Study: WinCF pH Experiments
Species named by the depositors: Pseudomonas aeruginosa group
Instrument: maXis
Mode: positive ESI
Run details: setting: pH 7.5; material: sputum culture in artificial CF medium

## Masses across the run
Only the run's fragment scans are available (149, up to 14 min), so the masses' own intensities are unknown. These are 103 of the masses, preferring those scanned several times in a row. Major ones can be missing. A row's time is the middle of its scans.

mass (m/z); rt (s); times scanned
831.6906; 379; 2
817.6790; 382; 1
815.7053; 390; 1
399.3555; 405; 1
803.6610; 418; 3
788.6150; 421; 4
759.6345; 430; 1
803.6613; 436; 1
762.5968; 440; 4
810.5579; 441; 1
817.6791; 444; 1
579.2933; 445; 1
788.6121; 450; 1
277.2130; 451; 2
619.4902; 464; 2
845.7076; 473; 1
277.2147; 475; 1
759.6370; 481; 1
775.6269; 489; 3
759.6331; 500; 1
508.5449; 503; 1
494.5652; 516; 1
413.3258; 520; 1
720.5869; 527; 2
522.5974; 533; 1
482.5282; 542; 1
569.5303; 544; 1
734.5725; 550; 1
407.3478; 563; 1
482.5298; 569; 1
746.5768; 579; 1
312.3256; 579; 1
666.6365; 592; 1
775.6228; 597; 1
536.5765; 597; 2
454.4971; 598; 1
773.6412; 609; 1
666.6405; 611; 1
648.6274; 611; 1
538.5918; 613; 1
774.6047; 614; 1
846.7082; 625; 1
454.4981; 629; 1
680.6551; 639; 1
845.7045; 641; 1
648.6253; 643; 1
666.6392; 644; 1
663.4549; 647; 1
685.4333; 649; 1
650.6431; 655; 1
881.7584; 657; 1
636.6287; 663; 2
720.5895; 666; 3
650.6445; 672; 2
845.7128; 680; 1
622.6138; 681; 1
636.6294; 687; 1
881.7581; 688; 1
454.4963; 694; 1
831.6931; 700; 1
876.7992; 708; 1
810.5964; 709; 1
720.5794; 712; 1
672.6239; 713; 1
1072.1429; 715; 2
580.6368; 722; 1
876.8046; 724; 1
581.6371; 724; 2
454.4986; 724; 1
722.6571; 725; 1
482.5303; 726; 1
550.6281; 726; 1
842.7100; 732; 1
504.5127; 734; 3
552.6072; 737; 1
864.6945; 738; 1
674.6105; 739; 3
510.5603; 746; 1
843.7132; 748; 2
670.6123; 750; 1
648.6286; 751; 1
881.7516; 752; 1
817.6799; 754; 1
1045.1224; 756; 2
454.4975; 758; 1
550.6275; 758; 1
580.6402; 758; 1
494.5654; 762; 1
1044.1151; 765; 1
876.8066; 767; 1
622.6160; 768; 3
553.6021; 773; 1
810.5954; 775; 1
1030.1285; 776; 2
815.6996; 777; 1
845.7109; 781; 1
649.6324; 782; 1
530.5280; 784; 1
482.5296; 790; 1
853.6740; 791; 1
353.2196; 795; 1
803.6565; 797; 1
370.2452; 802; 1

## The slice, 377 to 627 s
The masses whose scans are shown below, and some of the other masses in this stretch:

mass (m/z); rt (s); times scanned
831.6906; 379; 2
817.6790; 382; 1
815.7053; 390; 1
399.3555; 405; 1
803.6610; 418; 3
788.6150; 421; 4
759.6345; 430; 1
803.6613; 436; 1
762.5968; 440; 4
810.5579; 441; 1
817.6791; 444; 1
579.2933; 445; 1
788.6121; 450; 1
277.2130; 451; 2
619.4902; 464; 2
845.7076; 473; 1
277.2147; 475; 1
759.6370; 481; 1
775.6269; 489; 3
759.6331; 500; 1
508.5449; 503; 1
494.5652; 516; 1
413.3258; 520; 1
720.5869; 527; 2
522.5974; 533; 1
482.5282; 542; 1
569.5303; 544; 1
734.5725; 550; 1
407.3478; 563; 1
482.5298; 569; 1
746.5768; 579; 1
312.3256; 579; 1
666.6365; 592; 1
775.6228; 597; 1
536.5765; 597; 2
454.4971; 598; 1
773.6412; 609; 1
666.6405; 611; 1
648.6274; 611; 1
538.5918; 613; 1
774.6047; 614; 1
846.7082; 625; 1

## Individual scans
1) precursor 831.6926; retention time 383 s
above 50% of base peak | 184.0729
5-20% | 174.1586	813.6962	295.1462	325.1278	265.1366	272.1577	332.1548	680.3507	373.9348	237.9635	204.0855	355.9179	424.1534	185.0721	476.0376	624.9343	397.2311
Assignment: A weak lead: SM 42:0;O4, C47H97N2O8P, [M+H-H2O]+. This scan alone may not settle the call.

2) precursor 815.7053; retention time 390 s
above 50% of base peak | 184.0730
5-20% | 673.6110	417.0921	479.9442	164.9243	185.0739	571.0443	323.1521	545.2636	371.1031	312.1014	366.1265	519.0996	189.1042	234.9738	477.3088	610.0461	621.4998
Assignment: Best ion formula, uncertain: C47H96N2O6P+. This scan alone may not settle the call.

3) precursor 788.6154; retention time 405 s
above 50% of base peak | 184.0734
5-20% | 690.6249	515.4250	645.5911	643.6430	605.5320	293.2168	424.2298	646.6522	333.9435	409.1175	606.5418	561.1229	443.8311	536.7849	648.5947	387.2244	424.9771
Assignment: Fragments are those of a phosphatidylcholine. Mass fits PC 36:1, C44H86NO8P, as [M+H]+. Sum composition; the individual chains are not resolved.
Peak formulas, by exact mass:
m/z 648.5947 C41H78NO4+ (loss of C3H9O4P)
m/z 646.6522 C43H84NO2+ (loss of CH3O6P)
m/z 645.5911 C39H82O4P+ (loss of C5H5NO4)
m/z 606.5418 C38H72NO4+ (loss of C6H15O4P)
m/z 515.4250 C30H60O4P+

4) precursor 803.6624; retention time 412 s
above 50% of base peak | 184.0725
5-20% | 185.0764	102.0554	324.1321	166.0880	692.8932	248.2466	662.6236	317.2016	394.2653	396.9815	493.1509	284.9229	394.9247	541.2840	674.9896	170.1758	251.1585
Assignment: Best ion formula, uncertain: C45H92N2O7P+.
Peak formulas, by exact mass:
m/z 102.0554 C4H8NO2+

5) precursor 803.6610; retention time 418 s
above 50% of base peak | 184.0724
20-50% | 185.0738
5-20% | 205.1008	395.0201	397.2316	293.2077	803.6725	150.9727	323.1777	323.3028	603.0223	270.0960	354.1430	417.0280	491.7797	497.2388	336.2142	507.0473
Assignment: Best ion formula, uncertain: C45H92N2O7P+. This scan alone may not settle the call.

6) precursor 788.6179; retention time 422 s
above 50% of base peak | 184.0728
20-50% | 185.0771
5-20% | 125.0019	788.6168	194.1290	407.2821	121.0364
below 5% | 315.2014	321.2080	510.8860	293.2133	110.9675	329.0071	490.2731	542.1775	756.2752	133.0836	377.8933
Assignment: Fragments are those of a phosphatidylcholine. Mass fits PC 36:1, C44H86NO8P, as [M+H]+.

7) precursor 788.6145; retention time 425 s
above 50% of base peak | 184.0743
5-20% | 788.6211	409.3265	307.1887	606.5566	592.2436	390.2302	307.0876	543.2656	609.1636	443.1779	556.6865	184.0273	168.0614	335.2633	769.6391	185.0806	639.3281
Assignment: Lipid: PC 36:1 (C44H86NO8P, [M+H]+).
Peak formulas, by exact mass:
m/z 788.6211 C44H87NO8P+ (precursor)
m/z 390.2302 C23H35O3P+•
m/z 307.1887 C18H27O4+

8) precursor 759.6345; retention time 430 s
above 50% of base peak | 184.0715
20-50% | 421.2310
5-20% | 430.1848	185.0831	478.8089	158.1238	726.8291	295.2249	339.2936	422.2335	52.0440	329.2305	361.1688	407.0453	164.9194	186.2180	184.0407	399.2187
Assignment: sphingomyelin; SM 38:1;O2; C43H87N2O6P; [M+H]+.
Peak formulas, by exact mass:
m/z 295.2249 C18H31O3+

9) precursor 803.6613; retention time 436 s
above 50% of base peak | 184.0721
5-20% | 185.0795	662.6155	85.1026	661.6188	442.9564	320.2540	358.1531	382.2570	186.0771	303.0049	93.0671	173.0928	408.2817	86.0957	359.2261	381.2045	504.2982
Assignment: Best ion formula, uncertain: C45H92N2O7P+.
Peak formulas, by exact mass:
m/z 185.0795 C9H13O4+
m/z 173.0928 C7H13N2O3+
m/z 86.0957 C5H12N+

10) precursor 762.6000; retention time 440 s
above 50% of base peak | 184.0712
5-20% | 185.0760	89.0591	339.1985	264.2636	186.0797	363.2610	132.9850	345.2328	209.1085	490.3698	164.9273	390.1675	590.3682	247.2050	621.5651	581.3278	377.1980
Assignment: Best ion formula, uncertain: C42H85NO8P+.

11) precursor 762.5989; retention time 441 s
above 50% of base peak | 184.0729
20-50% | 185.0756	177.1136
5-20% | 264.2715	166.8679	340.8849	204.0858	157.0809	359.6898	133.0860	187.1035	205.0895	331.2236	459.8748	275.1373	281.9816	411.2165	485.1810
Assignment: Fragments are those of a phosphatidylcholine. Mass fits PC 34:0, C42H84NO8P, as [M+H]+.
Peak formulas, by exact mass:
m/z 205.0895 C15H11N+•
m/z 204.0858 C8H14NO5+

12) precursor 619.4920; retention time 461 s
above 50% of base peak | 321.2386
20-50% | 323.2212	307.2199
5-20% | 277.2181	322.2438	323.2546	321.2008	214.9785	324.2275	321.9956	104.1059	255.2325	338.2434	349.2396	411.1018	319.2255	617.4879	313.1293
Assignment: Best ion formula, uncertain: C38H67O6+. This scan alone may not settle the call. Some main peaks are unassigned, so the spectrum may be mixed.

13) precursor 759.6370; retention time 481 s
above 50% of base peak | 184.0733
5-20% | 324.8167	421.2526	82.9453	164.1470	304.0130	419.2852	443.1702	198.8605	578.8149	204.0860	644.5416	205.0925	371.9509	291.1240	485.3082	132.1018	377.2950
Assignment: Level 3: SM 38:1;O2 | C43H87N2O6P | [M+H]+. Only the total of carbons and double bonds is known.
Peak formulas, by exact mass:
m/z 132.1018 C6H14NO2+

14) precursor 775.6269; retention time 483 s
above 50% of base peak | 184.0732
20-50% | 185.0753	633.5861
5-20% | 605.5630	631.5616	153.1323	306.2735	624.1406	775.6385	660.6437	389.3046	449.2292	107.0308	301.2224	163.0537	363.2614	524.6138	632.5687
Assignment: Best ion formula, uncertain: C43H88N2O7P+. This scan alone may not settle the call.

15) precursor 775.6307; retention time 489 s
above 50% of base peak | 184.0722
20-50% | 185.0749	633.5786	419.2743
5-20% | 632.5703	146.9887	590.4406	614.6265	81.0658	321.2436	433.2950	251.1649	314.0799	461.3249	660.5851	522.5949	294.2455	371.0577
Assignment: A weak lead: SM 38:1;O3, C43H87N2O7P, [M+H]+.
Peak formulas, by exact mass:
m/z 632.5703 C37H79NO4P+ (loss of C6H9NO3)
m/z 614.6265 C42H80NO+
m/z 522.5949 C36H76N+
m/z 251.1649 C15H23O3+

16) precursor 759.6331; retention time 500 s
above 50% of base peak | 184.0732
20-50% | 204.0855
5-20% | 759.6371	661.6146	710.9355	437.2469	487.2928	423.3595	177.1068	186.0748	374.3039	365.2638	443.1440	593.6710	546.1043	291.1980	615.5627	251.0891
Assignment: sphingomyelin; SM 38:1;O2; C43H87N2O6P; [M+H]+. Only the total of carbons and double bonds is known.
Peak formulas, by exact mass:
m/z 759.6371 C43H88N2O6P+ (precursor)
m/z 593.6710 C40H85N2+ (loss of C3H3O6P)
m/z 374.3039 C24H40NO2+

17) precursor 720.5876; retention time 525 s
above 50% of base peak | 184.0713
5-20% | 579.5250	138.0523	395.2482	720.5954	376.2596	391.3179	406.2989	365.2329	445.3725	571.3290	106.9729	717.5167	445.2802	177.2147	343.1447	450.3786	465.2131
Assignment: Best ion formula, uncertain: C40H83NO7P+.

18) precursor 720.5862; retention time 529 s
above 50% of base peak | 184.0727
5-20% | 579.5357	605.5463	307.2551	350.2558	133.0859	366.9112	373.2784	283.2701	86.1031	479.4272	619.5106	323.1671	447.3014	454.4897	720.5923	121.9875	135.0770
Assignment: ether phosphatidylcholine; PC O-32:0; C40H82NO7P; [M+H]+.
Peak formulas, by exact mass:
m/z 720.5923 C40H83NO7P+ (precursor)
m/z 619.5106 C38H70NO3P+•
m/z 605.5463 C39H73O4+
m/z 579.5357 C37H71O4+

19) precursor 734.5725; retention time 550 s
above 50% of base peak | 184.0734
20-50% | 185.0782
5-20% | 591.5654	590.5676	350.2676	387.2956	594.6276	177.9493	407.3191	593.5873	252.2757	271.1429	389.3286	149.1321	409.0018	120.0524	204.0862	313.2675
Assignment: Fragments are those of a phosphatidylcholine. Mass fits PC 32:0, C40H80NO8P, as [M+H]+.
Peak formulas, by exact mass:
m/z 593.5873 C39H77O3+ (loss of CH4NO5P)
m/z 389.3286 C25H43NO2+•
m/z 350.2676 C21H36NO3+
m/z 271.1429 C13H21NO5+•
m/z 204.0862 C8H14NO5+
m/z 149.1321 C11H17+

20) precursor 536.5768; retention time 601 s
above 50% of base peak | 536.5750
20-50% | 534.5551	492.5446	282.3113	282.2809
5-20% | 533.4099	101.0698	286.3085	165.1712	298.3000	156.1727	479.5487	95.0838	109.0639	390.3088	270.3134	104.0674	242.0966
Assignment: Best ion formula, uncertain: C36H74NO+. Some main peaks are unassigned, so the spectrum may be mixed.

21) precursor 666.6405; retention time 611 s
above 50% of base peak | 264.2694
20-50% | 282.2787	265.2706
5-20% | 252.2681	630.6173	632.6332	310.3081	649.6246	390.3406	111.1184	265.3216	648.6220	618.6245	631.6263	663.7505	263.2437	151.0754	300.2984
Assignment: Ion C42H84NO4+, likely [M+H]+ of C42H83NO4; structure open. Class: Sphingolipids.
Peak formulas, by exact mass:
m/z 630.6173 C42H80NO2+ (loss of 2 H2O)
m/z 310.3081 C20H40NO+
m/z 282.2787 C18H36NO+
m/z 264.2694 C18H34N+
m/z 252.2681 C17H34N+
m/z 151.0754 C9H11O2+

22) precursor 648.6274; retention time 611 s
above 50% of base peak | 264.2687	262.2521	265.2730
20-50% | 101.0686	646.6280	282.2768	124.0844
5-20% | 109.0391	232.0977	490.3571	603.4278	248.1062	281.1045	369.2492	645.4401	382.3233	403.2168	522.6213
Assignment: Lipid: Cer 42:2;O2 (C42H81NO3, [M+H]+).
Peak formulas, by exact mass:
m/z 264.2687 C18H34N+
m/z 262.2521 C18H32N+

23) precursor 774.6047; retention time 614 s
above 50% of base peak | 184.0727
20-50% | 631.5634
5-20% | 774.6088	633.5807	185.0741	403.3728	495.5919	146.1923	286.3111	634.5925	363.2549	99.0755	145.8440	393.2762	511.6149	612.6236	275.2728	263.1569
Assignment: The ion is best explained as C43H85NO8P+.
Peak formulas, by exact mass:
m/z 774.6088 C43H85NO8P+ (precursor)
m/z 634.5925 C37H81NO4P+ (loss of C6H4O4)
m/z 633.5807 C41H77O4+ (loss of C2H8NO4P)
m/z 631.5634 C41H75O4+
m/z 286.3111 C18H40NO+
m/z 275.2728 C20H35+

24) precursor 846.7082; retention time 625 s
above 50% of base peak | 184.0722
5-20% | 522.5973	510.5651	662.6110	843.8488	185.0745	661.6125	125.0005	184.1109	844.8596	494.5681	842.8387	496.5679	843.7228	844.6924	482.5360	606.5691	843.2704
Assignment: Best ion formula, uncertain: C48H98N2O7P+. What was isolated is the M+1 isotope of that ion.

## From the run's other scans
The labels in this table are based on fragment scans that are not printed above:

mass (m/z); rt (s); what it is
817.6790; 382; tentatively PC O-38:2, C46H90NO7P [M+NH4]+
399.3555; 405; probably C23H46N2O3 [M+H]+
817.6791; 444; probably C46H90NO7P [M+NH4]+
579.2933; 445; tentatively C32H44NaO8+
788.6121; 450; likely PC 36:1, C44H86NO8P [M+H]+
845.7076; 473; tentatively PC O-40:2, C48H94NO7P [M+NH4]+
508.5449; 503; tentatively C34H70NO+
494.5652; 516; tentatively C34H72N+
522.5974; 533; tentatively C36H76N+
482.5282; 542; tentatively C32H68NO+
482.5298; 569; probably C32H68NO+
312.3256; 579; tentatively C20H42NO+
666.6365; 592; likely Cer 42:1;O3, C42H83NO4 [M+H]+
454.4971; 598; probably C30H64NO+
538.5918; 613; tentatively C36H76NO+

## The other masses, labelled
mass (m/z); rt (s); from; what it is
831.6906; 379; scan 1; tentatively SM 42:0;O4, C47H97N2O8P [M+H-H2O]+
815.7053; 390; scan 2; tentatively C47H96N2O6P+
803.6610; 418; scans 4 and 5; tentatively C45H92N2O7P+
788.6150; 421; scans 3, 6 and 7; PC 36:1, C44H86NO8P [M+H]+
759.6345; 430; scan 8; SM 38:1;O2, C43H87N2O6P [M+H]+
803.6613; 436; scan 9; tentatively C45H92N2O7P+
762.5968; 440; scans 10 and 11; PC 34:0, C42H84NO8P [M+H]+
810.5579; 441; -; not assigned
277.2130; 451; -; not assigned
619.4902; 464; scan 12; tentatively C38H67O6+ (the spectrum may be mixed)
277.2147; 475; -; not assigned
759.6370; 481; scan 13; SM 38:1;O2, C43H87N2O6P [M+H]+
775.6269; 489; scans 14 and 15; tentatively SM 38:1;O3, C43H87N2O7P [M+H]+
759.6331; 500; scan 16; SM 38:1;O2, C43H87N2O6P [M+H]+
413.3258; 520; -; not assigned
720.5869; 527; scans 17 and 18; PC O-32:0, C40H82NO7P [M+H]+
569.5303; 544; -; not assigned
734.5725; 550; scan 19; PC 32:0, C40H80NO8P [M+H]+
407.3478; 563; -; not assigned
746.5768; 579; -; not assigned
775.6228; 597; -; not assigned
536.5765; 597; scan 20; tentatively C36H74NO+ (the spectrum may be mixed)
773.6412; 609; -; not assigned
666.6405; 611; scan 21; probably C42H83NO4 [M+H]+
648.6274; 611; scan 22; Cer 42:2;O2, C42H81NO3 [M+H]+
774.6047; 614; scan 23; C43H85NO8P+
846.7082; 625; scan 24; perhaps an isotope peak of C48H98N2O7P+